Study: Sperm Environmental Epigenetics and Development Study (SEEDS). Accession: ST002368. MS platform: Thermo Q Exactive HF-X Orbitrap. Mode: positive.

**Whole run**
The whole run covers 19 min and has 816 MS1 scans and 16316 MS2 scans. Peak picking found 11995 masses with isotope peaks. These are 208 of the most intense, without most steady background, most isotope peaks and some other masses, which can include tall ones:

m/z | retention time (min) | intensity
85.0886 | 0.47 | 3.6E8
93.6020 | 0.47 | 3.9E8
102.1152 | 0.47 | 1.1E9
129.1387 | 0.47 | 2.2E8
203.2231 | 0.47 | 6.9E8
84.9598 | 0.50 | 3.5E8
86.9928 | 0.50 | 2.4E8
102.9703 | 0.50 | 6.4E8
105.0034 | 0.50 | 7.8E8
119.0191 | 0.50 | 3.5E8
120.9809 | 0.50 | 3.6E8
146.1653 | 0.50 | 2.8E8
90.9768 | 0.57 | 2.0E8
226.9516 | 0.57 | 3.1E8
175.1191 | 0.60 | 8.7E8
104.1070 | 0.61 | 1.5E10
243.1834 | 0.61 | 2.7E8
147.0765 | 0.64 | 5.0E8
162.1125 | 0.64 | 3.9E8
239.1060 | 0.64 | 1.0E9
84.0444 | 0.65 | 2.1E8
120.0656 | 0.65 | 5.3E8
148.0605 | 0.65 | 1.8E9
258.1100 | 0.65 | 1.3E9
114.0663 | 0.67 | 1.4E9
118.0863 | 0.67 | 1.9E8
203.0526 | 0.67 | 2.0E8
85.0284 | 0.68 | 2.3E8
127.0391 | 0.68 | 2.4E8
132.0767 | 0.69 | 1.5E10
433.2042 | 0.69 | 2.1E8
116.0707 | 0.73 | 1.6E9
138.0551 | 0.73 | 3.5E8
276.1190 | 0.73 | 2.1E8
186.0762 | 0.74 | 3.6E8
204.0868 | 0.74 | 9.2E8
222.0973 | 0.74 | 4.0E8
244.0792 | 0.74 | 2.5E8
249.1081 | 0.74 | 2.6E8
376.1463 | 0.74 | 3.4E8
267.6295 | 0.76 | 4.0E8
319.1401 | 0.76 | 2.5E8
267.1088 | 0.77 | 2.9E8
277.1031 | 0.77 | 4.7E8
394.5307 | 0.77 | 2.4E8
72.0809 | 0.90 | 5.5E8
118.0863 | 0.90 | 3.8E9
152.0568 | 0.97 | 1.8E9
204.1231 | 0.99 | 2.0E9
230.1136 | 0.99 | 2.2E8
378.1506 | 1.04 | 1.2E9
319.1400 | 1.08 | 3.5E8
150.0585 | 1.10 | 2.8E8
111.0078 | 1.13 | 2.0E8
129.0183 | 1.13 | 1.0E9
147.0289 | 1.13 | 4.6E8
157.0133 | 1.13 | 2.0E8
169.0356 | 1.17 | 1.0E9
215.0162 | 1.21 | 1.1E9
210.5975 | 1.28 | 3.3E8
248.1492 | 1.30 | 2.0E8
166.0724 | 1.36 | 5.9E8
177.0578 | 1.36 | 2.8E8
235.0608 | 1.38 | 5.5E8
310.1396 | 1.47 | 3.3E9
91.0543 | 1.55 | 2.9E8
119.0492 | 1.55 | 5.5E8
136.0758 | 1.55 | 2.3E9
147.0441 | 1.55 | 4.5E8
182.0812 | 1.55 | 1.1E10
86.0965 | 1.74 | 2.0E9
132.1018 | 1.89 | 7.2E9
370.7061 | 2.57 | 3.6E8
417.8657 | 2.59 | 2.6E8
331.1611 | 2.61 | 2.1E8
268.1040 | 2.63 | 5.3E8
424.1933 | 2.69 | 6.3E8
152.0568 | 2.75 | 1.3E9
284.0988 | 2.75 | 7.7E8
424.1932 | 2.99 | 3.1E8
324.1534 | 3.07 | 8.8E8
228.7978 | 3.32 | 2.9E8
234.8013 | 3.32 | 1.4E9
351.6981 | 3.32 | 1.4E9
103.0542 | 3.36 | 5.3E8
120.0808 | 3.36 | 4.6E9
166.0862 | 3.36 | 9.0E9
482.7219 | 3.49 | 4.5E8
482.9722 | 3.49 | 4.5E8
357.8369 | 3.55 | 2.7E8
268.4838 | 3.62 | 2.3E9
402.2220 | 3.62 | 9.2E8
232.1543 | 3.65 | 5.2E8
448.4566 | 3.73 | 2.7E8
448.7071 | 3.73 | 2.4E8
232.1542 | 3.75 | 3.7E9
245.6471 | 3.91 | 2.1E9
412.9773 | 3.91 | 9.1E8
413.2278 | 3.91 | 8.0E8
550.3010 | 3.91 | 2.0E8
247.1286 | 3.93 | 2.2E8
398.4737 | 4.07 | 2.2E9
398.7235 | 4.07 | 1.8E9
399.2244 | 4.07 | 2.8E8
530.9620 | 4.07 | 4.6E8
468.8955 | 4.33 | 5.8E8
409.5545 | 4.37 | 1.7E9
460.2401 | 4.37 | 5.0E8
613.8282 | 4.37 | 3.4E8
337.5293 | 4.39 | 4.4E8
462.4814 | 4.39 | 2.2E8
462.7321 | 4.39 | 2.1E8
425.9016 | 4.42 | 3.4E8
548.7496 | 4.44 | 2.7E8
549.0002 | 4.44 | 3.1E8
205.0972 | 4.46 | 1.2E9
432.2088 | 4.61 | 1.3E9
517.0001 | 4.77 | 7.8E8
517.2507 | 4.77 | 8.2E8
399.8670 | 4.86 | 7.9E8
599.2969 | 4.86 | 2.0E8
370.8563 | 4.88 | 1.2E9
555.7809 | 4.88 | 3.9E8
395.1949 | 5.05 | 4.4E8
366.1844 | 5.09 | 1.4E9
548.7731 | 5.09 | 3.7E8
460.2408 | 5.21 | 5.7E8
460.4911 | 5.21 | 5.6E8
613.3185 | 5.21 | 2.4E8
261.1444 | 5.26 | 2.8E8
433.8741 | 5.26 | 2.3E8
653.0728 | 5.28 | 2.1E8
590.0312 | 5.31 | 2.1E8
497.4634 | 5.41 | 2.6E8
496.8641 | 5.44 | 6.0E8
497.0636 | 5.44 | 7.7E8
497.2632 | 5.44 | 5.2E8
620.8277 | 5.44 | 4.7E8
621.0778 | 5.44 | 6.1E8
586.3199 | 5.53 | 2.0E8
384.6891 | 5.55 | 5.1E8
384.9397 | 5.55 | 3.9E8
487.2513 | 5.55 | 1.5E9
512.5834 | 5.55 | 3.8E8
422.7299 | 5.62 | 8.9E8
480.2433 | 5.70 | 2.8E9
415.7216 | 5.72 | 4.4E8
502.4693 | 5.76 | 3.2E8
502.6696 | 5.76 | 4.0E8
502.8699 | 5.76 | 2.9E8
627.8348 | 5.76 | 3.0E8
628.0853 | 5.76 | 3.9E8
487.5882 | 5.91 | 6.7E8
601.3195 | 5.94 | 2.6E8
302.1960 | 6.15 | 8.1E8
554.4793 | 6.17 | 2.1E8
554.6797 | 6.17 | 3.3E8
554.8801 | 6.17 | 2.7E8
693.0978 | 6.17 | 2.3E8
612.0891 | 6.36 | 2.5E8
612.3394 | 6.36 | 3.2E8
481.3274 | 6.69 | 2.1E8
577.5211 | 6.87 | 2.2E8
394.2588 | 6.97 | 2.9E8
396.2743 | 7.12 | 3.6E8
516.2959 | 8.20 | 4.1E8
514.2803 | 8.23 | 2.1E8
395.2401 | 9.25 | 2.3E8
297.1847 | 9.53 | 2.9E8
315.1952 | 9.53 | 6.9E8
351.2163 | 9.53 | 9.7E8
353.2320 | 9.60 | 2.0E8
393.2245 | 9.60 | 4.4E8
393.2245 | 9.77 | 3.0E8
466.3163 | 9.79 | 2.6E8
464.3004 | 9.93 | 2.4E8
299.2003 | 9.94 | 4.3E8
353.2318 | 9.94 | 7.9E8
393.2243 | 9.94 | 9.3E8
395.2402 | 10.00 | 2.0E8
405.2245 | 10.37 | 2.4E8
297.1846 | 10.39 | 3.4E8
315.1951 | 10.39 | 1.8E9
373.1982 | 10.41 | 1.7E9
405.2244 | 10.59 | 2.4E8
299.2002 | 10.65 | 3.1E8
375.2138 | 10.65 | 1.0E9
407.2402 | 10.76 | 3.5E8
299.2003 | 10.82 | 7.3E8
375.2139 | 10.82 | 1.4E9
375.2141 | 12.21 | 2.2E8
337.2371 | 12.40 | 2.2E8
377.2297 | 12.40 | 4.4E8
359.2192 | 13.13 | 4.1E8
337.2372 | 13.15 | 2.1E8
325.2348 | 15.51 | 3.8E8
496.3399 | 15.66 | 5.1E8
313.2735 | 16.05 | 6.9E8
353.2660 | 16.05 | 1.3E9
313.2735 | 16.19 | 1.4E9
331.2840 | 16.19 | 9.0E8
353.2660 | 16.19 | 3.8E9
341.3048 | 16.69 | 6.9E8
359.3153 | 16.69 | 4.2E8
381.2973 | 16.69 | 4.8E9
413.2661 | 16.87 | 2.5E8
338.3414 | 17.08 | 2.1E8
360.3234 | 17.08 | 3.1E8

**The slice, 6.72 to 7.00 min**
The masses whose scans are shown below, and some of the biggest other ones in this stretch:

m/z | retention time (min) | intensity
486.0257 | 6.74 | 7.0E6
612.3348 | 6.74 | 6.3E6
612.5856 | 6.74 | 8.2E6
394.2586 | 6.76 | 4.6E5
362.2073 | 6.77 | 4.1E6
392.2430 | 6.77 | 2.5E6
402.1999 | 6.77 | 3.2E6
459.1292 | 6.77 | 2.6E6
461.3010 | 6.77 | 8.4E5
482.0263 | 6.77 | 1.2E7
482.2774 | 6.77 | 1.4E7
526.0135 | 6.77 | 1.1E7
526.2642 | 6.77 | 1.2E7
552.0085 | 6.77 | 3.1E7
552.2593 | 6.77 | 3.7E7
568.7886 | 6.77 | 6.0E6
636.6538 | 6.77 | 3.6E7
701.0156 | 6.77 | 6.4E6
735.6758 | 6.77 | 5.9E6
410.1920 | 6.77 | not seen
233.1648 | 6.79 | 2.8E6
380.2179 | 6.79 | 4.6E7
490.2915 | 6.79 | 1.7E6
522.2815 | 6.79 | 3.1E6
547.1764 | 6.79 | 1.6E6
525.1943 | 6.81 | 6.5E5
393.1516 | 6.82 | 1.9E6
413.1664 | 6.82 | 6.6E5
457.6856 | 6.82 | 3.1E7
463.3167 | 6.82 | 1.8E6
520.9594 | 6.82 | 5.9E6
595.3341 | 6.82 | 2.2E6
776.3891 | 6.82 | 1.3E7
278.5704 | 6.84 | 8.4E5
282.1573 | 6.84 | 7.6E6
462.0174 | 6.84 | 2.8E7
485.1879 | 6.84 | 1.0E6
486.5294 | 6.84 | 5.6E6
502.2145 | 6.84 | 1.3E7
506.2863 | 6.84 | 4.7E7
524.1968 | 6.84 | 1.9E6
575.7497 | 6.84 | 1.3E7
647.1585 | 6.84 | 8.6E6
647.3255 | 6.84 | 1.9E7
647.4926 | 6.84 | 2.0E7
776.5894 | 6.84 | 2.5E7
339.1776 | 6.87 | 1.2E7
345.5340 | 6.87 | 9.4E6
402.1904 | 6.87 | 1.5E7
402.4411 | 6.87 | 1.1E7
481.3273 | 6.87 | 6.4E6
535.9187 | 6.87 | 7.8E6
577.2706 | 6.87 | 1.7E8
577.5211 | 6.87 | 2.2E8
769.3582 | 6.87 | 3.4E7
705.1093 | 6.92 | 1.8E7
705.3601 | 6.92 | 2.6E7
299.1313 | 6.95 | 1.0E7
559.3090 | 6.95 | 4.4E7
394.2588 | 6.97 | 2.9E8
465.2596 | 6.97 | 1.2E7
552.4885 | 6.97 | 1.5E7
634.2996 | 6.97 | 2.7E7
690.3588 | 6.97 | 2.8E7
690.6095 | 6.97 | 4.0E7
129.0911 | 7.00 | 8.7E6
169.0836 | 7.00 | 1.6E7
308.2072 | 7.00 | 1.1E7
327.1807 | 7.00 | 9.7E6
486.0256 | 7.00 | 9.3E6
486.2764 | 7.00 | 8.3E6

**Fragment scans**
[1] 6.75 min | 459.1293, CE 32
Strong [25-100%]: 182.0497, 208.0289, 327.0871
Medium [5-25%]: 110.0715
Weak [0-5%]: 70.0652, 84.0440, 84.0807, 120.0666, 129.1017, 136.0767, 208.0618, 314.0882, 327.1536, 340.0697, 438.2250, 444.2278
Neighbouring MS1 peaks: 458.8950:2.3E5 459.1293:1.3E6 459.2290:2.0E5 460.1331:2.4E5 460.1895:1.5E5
Likely CSc1nc(NC(=O)NC(C(=O)O)C(C)O)c2ncn(C3OC(CO)C(O)C3O)c2n1 (C16H22N6O8S, [M+H]+). Likely class: Purine nucleosides.
Candidates for C16H22N6O8S [M+H]+, with the chance of each: CSc1nc(NC(=O)NC(C(=O)O)C(C)O)c2ncn(C3OC(CO)C(O)C3O)c2n1, p=0.74 | something else, p=0.26
Peaks: 110.0715: C5H8N3+ | 182.0497: C6H8N5S+ | 208.0289: C7H6N5OS+ | 327.0871: C11H15N6O4S+ from *n1cnc2c(NC(=O)NC(C(=O)O)C(C)O)nc(SC)nc21

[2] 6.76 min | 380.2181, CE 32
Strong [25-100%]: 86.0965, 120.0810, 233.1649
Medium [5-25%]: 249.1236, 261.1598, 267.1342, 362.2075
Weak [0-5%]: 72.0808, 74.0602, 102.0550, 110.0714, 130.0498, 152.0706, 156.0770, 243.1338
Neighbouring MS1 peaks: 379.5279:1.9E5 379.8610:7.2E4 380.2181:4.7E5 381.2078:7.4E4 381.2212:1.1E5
C19H30N3O5+; most likely C19H29N3O5 as [M+H]+. No structure assigned.
Candidates for C19H29N3O5 [M+H]+, with the chance of each: Ile-Phe-Thr, CCC(C)C(N)C(=O)NC(Cc1ccccc1)C(=O)NC(C(=O)O)C(C)O, p=0.22 | Leu-Phe-Thr, CC(C)CC(N)C(=O)NC(Cc1ccccc1)C(=O)NC(C(=O)O)C(C)O, p=0.19 | something else, p=0.59
Peaks: 72.0808: C4H10N+ | 86.0965: C5H12N+ | 120.0810: C8H10N+ | 233.1649: C14H21N2O+ | 249.1236: C13H17N2O3+ | 261.1598: C15H21N2O2+ | 267.1342: C13H19N2O4+ | 362.2075: C19H28N3O4+

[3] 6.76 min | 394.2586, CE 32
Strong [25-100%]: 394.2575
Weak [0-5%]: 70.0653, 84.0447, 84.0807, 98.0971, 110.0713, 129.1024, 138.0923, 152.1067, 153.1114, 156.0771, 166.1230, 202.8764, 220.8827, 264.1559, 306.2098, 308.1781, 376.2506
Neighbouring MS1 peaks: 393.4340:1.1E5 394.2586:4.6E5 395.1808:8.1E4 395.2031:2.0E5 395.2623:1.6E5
Best ion formula, uncertain: C22H36NO5+.

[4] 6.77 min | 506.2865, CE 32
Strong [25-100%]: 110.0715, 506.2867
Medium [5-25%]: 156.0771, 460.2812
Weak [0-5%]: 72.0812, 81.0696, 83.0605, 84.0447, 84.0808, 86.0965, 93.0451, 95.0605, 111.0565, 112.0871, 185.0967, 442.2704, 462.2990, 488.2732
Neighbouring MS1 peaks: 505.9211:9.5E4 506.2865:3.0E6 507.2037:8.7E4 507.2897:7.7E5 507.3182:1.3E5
C26H40N3O7+; most likely C26H39N3O7 as [M+H]+. No structure assigned.
Peaks: 83.0605: C4H7N2+ | 95.0605: C5H7N2+ | 110.0715: C5H8N3+ | 112.0871: C5H10N3+ | 156.0771: C6H10N3O2+ | 442.2704: C25H36N3O4+ | 460.2812: C25H38N3O5+ | 506.2867: precursor

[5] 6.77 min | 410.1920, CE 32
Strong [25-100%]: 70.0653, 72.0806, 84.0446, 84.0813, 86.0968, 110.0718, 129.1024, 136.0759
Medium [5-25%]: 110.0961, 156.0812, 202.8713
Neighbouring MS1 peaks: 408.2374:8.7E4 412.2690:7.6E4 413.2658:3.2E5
C19H28N3O7+; most likely C19H27N3O7 as [M+H]+. No structure assigned. This scan alone may not settle the call.
Peaks: 70.0653: C4H8N+ | 72.0806: C4H10N+ | 84.0446: C4H6NO+ | 84.0813: C5H10N+ | 86.0968: C5H12N+ | 110.0718: C5H8N3+ | 110.0961: C7H12N+ | 129.1024: C6H13N2O+ | 136.0759: C8H10NO+ | 156.0812: C11H10N+

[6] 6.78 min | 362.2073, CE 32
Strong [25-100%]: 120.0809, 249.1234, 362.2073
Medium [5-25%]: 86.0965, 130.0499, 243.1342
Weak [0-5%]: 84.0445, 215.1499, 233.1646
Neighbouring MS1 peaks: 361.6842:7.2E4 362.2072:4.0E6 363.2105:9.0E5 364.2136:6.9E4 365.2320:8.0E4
Best ion formula, uncertain: C19H28N3O4+.
Peaks: 86.0965: C5H12N+ | 120.0809: C8H10N+ | 130.0499: C5H8NO3+ | 243.1342: C11H19N2O4+ | 249.1234: C13H17N2O3+ | 362.2073: precursor

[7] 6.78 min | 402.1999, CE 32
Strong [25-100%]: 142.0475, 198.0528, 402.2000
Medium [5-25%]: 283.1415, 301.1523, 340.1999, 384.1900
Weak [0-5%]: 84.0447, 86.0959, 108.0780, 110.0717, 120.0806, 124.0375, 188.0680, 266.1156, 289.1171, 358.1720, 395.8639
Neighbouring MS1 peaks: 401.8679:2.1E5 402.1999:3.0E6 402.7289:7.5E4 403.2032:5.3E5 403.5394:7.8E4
C19H29N3NaO5+; most likely C19H29N3O5 as [M+Na]+. No structure assigned. Likely class: Polypeptides.
Candidates for C19H29N3O5 [M+Na]+, with the chance of each: Leu-Phe-Thr, CC(C)CC(N)C(=O)NC(Cc1ccccc1)C(=O)NC(C(=O)O)C(C)O, p=0.07 | Ile-Phe-Thr, CCC(C)C(N)C(=O)NC(Cc1ccccc1)C(=O)NC(C(=O)O)C(C)O, p=0.04 | something else, p=0.89
Peaks: 108.0780: C5H11NNa+ | 110.0717: C5H8N3+ | 142.0475: C4H9NNaO3+ | 188.0680: C9H11NNaO2+ | 198.0528: C10H9NNaO2+ | 283.1415: C15H20N2NaO2+ | 301.1523: C15H22N2NaO3+ | 340.1999: C18H27N3NaO2+ | 384.1900: C19H27N3NaO4+ | 402.2000: precursor

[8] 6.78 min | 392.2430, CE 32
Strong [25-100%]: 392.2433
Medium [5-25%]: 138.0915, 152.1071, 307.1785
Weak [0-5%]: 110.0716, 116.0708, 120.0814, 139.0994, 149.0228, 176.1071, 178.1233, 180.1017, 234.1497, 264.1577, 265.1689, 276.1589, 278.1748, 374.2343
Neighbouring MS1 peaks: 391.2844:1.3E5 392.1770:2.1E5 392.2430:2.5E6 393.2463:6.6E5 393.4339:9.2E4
Best ion formula, uncertain: C22H34NO5+.
Peaks: 116.0708: C5H10NO2+ | 120.0814: C8H10N+ | 138.0915: C8H12NO+ | 149.0228: C8H5O3+ | 152.1071: C9H14NO+ | 176.1071: C11H14NO+ | 178.1233: C11H16NO+ | 180.1017: C10H14NO2+ | 234.1497: C14H20NO2+ | 276.1589: C16H22NO3+ | 278.1748: C16H24NO3+ | 307.1785: C17H25NO4+• | 374.2343: C22H32NO4+ | 392.2433: precursor

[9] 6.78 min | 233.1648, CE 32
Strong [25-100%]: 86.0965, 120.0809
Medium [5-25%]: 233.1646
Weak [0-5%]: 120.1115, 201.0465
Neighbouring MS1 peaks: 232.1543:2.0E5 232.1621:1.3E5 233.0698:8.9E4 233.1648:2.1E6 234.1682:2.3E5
C14H21N2O+; most likely C14H20N2O as [M+H]+. No structure assigned.
Candidates for C14H20N2O [M+H]+, with the chance of each: 2-amino-3-phenyl-1-piperidin-1-ylpropan-1-one, NC(Cc1ccccc1)C(=O)N1CCCCC1, p=0.26 | something else, p=0.74
Peaks: 86.0965: C5H12N+ | 120.0809: C8H10N+ | 233.1646: precursor

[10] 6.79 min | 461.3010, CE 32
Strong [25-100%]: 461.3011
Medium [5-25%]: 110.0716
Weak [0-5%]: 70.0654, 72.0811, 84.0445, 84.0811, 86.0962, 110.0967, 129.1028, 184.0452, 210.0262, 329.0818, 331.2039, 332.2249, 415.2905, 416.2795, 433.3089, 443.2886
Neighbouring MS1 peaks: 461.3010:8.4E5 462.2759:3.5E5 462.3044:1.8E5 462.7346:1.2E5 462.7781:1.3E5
Best ion formula, uncertain: C26H41N2O5+. This ion alone may not settle the call.
Peaks: 70.0654: C4H8N+ | 72.0811: C4H10N+ | 84.0445: C4H6NO+ | 84.0811: C5H10N+ | 86.0962: C5H12N+ | 110.0967: C7H12N+ | 129.1028: C6H13N2O+ | 332.2249: C23H28N2+• | 416.2795: C25H38NO4+ | 461.3011: precursor

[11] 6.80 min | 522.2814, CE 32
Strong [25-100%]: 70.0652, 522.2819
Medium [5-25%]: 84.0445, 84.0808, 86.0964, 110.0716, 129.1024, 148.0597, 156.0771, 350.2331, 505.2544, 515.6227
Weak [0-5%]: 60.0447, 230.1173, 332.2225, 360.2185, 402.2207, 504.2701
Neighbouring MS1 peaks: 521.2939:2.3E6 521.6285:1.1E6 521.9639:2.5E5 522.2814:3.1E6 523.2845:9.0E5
Formula only (level 4): C26H39N3O8, [M+H]+.
Peaks: 60.0447: C2H6NO+ | 70.0652: C4H8N+ | 84.0445: C4H6NO+ | 84.0808: C5H10N+ | 86.0964: C5H12N+ | 110.0716: C5H8N3+ | 129.1024: C6H13N2O+ | 148.0597: C5H10NO4+ | 156.0771: C6H10N3O2+ | 230.1173: C14H16NO2+ | 332.2225: C20H30NO3+ | 350.2331: C20H32NO4+ | 360.2185: C21H30NO4+ | 504.2701: C26H38N3O7+ | 505.2544: C26H37N2O8+ | 522.2819: precursor

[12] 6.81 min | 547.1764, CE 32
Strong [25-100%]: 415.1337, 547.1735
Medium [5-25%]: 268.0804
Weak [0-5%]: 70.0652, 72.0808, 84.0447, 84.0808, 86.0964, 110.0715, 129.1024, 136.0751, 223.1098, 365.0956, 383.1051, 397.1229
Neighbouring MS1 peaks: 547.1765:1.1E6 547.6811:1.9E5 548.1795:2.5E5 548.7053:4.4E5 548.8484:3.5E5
Best ion formula, uncertain: C21H28N6NaO10+.
Candidates for C21H28N6O10 [M+Na]+, with the chance of each: COC(=O)NC(C(=O)OC)C(O)Cc1c(C)nc2n(C)c3c(ncn3C3OC(CO)C(O)C3O)c(=O)n12, p=0.47 | something else, p=0.53
Peaks: 110.0715: C5H8N3+ | 415.1337: C16H20N6NaO6+ | 547.1735: precursor

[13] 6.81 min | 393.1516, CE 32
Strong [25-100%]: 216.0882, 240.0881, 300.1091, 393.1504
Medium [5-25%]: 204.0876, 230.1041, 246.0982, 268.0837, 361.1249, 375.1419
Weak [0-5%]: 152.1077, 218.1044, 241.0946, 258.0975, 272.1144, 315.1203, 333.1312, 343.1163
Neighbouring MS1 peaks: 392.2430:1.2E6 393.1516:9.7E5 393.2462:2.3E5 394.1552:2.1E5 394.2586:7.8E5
[M+H]+ of C16H20N6O6; best candidate, uncertain: COC(=O)NC(C(=O)OC)C(O)Cc1c(C)nc2n(C)c3nc[nH]c3c(=O)n12.
Candidates for C16H20N6O6 [M+H]+, with the chance of each: COC(=O)NC(C(=O)OC)C(O)Cc1c(C)nc2n(C)c3nc[nH]c3c(=O)n12, p=0.67 | COC(=O)NC(CC(O)c1c(C)nc2n(C)c3nc[nH]c3c(=O)n12)C(=O)OC (in silico), p=0.03 | something else, p=0.30
Peaks: 216.0882: C10H10N5O+ | 230.1041: C11H12N5O+ | 240.0881: C12H10N5O+ | 268.0837: C13H10N5O2+ | 272.1144: C13H14N5O2+ | 300.1091: C14H14N5O3+ | 333.1312: C14H17N6O4+ | 361.1249: C15H17N6O5+ | 375.1419: C16H19N6O5+ | 393.1504: precursor

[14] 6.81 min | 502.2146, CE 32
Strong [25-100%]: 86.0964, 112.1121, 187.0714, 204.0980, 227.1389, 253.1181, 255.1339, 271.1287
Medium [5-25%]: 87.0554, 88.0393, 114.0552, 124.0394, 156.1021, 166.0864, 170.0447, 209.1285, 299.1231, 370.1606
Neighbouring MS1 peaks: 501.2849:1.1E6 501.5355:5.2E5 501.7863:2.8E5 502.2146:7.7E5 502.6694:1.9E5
C20H32N5O10+; most likely C20H31N5O10 as [M+H]+. No structure assigned. The spectrum may be mixed.
Peaks: 86.0964: C5H12N+ | 87.0554: C3H7N2O+ | 88.0393: C3H6NO2+ | 112.1121: C7H14N+ | 114.0552: C5H8NO2+ | 124.0394: C6H6NO2+ | 156.1021: C8H14NO2+ | 166.0864: C9H12NO2+ | 170.0447: C7H8NO4+ | 187.0714: C7H11N2O4+ | 204.0980: C7H14N3O4+ | 209.1285: C11H17N2O2+ | 227.1389: C11H19N2O3+ | 253.1181: C12H17N2O4+ | 255.1339: C12H19N2O4+ | 271.1287: C12H19N2O5+ | 299.1231: C13H19N2O6+ | 370.1606: C16H24N3O7+

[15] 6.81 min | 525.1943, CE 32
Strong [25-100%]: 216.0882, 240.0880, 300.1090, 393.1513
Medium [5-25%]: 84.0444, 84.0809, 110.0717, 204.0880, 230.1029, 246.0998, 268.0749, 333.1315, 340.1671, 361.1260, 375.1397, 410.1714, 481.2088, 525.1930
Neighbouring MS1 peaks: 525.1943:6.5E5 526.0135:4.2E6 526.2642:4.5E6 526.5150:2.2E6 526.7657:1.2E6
[M+H]+ of C21H28N6O10; best candidate, uncertain: COC(=O)NC(C(=O)OC)C(O)Cc1c(C)nc2n(C)c3c(ncn3C3OC(CO)C(O)C3O)c(=O)n12.
Candidates for C21H28N6O10 [M+H]+, with the chance of each: COC(=O)NC(C(=O)OC)C(O)Cc1c(C)nc2n(C)c3c(ncn3C3OC(CO)C(O)C3O)c(=O)n12, p=0.56 | something else, p=0.44
Peaks: 84.0444: C4H6NO+ | 84.0809: C5H10N+ | 110.0717: C5H8N3+ | 204.0880: C9H10N5O+ | 216.0882: C10H10N5O+ | 240.0880: C12H10N5O+ | 333.1315: C14H17N6O4+ | 340.1671: C19H22N3O3+ | 361.1260: C15H17N6O5+ | 375.1397: C15H23N2O9+ | 525.1930: precursor

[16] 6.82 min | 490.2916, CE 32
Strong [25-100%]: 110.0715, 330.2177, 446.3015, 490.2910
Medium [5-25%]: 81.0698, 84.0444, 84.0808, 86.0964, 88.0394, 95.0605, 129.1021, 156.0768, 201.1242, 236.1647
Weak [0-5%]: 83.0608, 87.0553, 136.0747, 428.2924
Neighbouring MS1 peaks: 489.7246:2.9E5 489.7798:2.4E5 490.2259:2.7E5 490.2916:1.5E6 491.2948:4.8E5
Composition C26H40N3O6+; not identified further. May be an in-source fragment.
Peaks: 81.0698: C6H9+ | 83.0608: C4H7N2+ | 84.0444: C4H6NO+ | 84.0808: C5H10N+ | 86.0964: C5H12N+ | 87.0553: C3H7N2O+ | 88.0394: C3H6NO2+ | 95.0605: C5H7N2+ | 110.0715: C5H8N3+ | 129.1021: C6H13N2O+ | 156.0768: C6H10N3O2+ | 201.1242: C9H17N2O3+ | 236.1647: C14H22NO2+ | 330.2177: C19H28N3O2+ | 428.2924: C25H38N3O3+ | 446.3015: C25H40N3O4+ | 490.2910: precursor

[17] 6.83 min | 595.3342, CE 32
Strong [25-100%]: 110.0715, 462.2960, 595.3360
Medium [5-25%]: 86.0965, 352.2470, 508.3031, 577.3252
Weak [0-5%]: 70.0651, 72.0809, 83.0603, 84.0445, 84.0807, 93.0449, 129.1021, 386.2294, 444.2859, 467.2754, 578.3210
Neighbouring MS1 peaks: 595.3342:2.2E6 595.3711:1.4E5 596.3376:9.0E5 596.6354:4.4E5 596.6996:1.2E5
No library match. Formula candidates: C29H47N4O9+, score 0.74. If right, neutral C29H46N4O9, [M+H]+. Under C29H47N4O9+: assigned ions: 577.3252 C29H45N4O8+, 508.3031 C26H42N3O7+, 462.2960 C25H40N3O5+, 444.2859 C25H38N3O4+, 129.1021 C6H13N2O+, 110.0715 C5H8N3+, 93.0449 C5H5N2+, 86.0965 C5H12N+, 84.0807 C5H10N+, 84.0445 C4H6NO+, 83.0603 C4H7N2+, 72.0809 C4H10N+, 70.0651 C4H8N+. Mass differences fit H2O to 577.3252.

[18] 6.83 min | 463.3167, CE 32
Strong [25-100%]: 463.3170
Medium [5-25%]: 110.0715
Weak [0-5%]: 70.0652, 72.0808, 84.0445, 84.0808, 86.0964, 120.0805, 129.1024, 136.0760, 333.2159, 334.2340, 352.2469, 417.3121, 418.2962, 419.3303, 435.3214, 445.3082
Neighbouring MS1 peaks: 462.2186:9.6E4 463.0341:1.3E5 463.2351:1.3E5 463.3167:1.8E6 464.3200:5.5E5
Best ion formula, uncertain: C26H43N2O5+.
Peaks: 70.0652: C4H8N+ | 72.0808: C4H10N+ | 84.0445: C4H6NO+ | 84.0808: C5H10N+ | 86.0964: C5H12N+ | 120.0805: C8H10N+ | 129.1024: C6H13N2O+ | 136.0760: C8H10NO+ | 417.3121: C25H41N2O3+ | 418.2962: C25H40NO4+ | 435.3214: C25H43N2O4+ | 445.3082: C26H41N2O4+ | 463.3170: precursor

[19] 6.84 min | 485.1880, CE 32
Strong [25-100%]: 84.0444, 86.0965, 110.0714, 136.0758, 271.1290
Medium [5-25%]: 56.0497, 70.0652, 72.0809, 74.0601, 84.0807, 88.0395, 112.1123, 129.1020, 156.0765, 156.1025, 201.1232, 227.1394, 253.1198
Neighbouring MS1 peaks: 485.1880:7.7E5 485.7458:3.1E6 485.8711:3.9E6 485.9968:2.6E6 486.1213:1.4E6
Best ion formula, uncertain: C20H29N4O10+. This ion alone may not settle the call. The spectrum may be mixed.
Peaks: 56.0497: C3H6N+ | 70.0652: C4H8N+ | 72.0809: C4H10N+ | 74.0601: C3H8NO+ | 84.0444: C4H6NO+ | 84.0807: C5H10N+ | 86.0965: C5H12N+ | 88.0395: C3H6NO2+ | 110.0714: C5H8N3+ | 112.1123: C7H14N+ | 129.1020: C6H13N2O+ | 136.0758: C8H10NO+ | 156.0765: C6H10N3O2+ | 156.1025: C8H14NO2+ | 201.1232: C9H17N2O3+ | 227.1394: C11H19N2O3+ | 271.1290: C12H19N2O5+

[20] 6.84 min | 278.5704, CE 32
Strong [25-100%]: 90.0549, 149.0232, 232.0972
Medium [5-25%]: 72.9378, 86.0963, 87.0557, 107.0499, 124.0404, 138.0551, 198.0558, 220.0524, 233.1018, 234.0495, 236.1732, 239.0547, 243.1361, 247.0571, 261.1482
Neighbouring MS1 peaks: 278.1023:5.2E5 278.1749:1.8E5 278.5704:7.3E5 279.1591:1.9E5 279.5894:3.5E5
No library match. Formula: undetermined. The spectrum may be mixed.

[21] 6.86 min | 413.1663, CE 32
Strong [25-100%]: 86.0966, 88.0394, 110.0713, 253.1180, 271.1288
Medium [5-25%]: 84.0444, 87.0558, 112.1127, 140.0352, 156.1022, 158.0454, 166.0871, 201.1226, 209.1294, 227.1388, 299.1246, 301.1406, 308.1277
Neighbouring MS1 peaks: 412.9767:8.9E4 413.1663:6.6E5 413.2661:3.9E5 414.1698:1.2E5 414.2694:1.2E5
Best ion formula, uncertain: C17H25N4O8+.
Peaks: 84.0444: C4H6NO+ | 86.0966: C5H12N+ | 87.0558: C3H7N2O+ | 88.0394: C3H6NO2+ | 110.0713: C5H8N3+ | 112.1127: C7H14N+ | 140.0352: C6H6NO3+ | 156.1022: C8H14NO2+ | 158.0454: C6H8NO4+ | 166.0871: C9H12NO2+ | 201.1226: C9H17N2O3+ | 209.1294: C11H17N2O2+ | 227.1388: C11H19N2O3+ | 253.1180: C12H17N2O4+ | 271.1288: C12H19N2O5+ | 299.1246: C13H19N2O6+ | 301.1406: C13H21N2O6+

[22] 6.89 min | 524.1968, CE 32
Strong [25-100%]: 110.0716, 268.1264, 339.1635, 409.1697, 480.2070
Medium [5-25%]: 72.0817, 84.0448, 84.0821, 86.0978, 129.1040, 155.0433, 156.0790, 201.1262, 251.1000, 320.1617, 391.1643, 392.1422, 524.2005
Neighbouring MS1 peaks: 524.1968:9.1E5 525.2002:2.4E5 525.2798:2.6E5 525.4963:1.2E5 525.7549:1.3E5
Comes out with scan 14, and the two masses fit one molecule, C20H31N5O10, as [M+H]+ there and [M+Na]+ here. So this ion is probably C20H31N5NaO10+.
Peaks: 72.0817: C4H10N+ | 84.0448: C4H6NO+ | 110.0716: C5H8N3+ | 155.0433: C4H8N2NaO3+ | 156.0790: C9H11NNa+ | 251.1000: C10H16N2NaO4+ | 339.1635: C13H24N4NaO5+ | 409.1697: C16H26N4NaO7+ | 480.2070: C19H31N5NaO8+ | 524.2005: precursor

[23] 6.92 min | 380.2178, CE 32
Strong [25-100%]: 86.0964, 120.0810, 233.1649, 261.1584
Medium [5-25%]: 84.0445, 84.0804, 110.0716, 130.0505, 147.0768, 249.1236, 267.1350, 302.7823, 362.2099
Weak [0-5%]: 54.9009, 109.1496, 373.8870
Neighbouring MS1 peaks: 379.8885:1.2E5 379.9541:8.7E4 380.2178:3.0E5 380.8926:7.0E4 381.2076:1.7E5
C19H30N3O5+; most likely C19H29N3O5 as [M+H]+. No structure assigned.
Candidates for C19H29N3O5 [M+H]+, with the chance of each: Leu-Phe-Thr, CC(C)CC(N)C(=O)NC(Cc1ccccc1)C(=O)NC(C(=O)O)C(C)O, p=0.23 | something else, p=0.77
Peaks: 84.0445: C4H6NO+ | 84.0804: C5H10N+ | 86.0964: C5H12N+ | 110.0716: C5H8N3+ | 120.0810: C8H10N+ | 130.0505: C5H8NO3+ | 147.0768: C5H11N2O3+ | 233.1649: C14H21N2O+ | 249.1236: C13H17N2O3+ | 267.1350: C13H19N2O4+

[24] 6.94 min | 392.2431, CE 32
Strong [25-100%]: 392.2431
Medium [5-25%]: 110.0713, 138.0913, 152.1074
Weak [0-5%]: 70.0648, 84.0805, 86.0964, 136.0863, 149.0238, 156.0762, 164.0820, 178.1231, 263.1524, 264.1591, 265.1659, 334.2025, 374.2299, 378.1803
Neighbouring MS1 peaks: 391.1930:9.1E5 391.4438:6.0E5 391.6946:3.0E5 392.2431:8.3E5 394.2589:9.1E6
Best ion formula, uncertain: C22H34NO5+.
Peaks: 70.0648: C4H8N+ | 84.0805: C5H10N+ | 86.0964: C5H12N+ | 138.0913: C8H12NO+ | 149.0238: C8H5O3+ | 152.1074: C9H14NO+ | 178.1231: C11H16NO+ | 263.1524: C15H21NO3+• | 264.1591: C15H22NO3+ | 334.2025: C19H28NO4+ | 392.2431: precursor

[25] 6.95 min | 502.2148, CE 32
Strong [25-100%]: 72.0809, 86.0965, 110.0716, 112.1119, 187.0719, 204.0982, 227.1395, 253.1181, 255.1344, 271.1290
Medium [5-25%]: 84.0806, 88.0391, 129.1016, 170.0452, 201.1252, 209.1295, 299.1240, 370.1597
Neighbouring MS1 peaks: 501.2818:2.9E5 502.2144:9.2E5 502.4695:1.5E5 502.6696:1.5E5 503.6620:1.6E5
C20H32N5O10+; most likely C20H31N5O10 as [M+H]+. No structure assigned.
Peaks: 72.0809: C4H10N+ | 84.0806: C5H10N+ | 86.0965: C5H12N+ | 88.0391: C3H6NO2+ | 110.0716: C5H8N3+ | 112.1119: C7H14N+ | 129.1016: C6H13N2O+ | 170.0452: C7H8NO4+ | 187.0719: C7H11N2O4+ | 201.1252: C12H15N3+• | 204.0982: C7H14N3O4+ | 209.1295: C11H17N2O2+ | 227.1395: C11H19N2O3+ | 253.1181: C12H17N2O4+ | 255.1344: C12H19N2O4+ | 271.1290: C12H19N2O5+ | 299.1240: C13H19N2O6+

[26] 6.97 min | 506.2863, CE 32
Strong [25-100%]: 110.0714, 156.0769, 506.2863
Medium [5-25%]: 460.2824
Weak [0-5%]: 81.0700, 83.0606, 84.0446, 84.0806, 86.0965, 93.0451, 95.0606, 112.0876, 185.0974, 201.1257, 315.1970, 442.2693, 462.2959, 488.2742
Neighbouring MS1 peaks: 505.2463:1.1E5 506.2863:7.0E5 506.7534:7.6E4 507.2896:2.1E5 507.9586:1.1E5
C26H40N3O7+; most likely C26H39N3O7 as [M+H]+. No structure assigned.
Peaks: 83.0606: C4H7N2+ | 95.0606: C5H7N2+ | 110.0714: C5H8N3+ | 112.0876: C5H10N3+ | 156.0769: C6H10N3O2+ | 460.2824: C25H38N3O5+ | 488.2742: C26H38N3O6+ | 506.2863: precursor

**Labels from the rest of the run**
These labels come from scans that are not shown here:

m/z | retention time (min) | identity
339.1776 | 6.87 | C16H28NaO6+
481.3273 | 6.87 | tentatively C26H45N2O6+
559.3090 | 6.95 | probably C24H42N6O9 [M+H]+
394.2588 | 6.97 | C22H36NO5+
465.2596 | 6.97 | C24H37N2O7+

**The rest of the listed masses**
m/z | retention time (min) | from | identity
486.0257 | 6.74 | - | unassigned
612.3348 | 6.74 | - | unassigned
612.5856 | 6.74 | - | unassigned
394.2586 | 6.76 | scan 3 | tentatively C22H36NO5+
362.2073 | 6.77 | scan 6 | tentatively C19H28N3O4+
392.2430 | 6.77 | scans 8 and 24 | tentatively C22H34NO5+
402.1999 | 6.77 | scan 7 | probably C19H29N3O5 [M+Na]+
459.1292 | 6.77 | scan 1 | likely CSc1nc(NC(=O)NC(C(=O)O)C(C)O)c2ncn(C3OC(CO)C(O)C3O)c2n1, C16H22N6O8S [M+H]+
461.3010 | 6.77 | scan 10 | tentatively C26H41N2O5+
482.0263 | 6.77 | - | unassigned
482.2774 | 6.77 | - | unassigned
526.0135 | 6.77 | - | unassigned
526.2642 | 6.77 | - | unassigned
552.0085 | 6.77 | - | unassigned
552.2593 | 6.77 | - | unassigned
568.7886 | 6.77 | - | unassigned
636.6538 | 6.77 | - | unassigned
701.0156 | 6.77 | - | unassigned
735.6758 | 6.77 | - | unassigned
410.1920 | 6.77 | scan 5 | probably C19H27N3O7 [M+H]+ (not in the survey scan, so doubtful)
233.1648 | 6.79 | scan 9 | probably C14H20N2O [M+H]+
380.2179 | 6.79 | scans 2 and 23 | probably C19H29N3O5 [M+H]+
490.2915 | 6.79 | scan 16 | probably C26H40N3O6+
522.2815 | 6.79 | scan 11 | probably C26H39N3O8 [M+H]+
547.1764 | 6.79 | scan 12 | tentatively C21H28N6NaO10+
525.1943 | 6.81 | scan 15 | tentatively COC(=O)NC(C(=O)OC)C(O)Cc1c(C)nc2n(C)c3c(ncn3C3OC(CO)C(O)C3O)c(=O)n12, C21H28N6O10 [M+H]+
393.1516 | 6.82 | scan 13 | tentatively COC(=O)NC(C(=O)OC)C(O)Cc1c(C)nc2n(C)c3nc[nH]c3c(=O)n12, C16H20N6O6 [M+H]+
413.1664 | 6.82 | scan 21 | tentatively C17H25N4O8+
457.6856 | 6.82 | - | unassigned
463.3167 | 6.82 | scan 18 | tentatively C26H43N2O5+
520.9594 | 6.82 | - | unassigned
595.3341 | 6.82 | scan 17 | unassigned
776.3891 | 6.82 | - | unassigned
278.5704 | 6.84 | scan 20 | unassigned
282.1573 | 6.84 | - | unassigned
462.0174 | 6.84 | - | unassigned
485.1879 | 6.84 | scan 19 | tentatively C20H29N4O10+ (the spectrum may be mixed)
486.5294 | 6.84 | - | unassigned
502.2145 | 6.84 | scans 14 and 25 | probably C20H31N5O10 [M+H]+ (the spectrum may be mixed)
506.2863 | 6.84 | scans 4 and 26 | probably C26H39N3O7 [M+H]+
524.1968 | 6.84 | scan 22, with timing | probably [M+Na]+ of the molecule that gives 502.2145 (C20H31N5O10)
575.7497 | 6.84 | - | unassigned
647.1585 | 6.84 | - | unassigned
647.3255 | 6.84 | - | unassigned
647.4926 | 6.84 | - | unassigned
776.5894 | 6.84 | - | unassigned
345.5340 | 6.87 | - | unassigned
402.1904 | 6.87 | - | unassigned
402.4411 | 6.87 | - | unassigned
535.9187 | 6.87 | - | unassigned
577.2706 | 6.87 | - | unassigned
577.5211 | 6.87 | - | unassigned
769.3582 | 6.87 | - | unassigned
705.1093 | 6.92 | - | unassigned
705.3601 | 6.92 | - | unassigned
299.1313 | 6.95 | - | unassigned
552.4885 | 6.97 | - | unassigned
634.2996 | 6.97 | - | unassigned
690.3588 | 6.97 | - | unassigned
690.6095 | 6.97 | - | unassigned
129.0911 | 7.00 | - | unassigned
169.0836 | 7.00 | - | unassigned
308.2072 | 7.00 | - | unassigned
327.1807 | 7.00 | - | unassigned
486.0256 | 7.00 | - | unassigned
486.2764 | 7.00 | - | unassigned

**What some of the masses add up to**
- At 6.84 min, 2 masses probably come from one molecule, C20H31N5O10: 502.2145 [M+H]+ and 524.1968 [M+Na]+.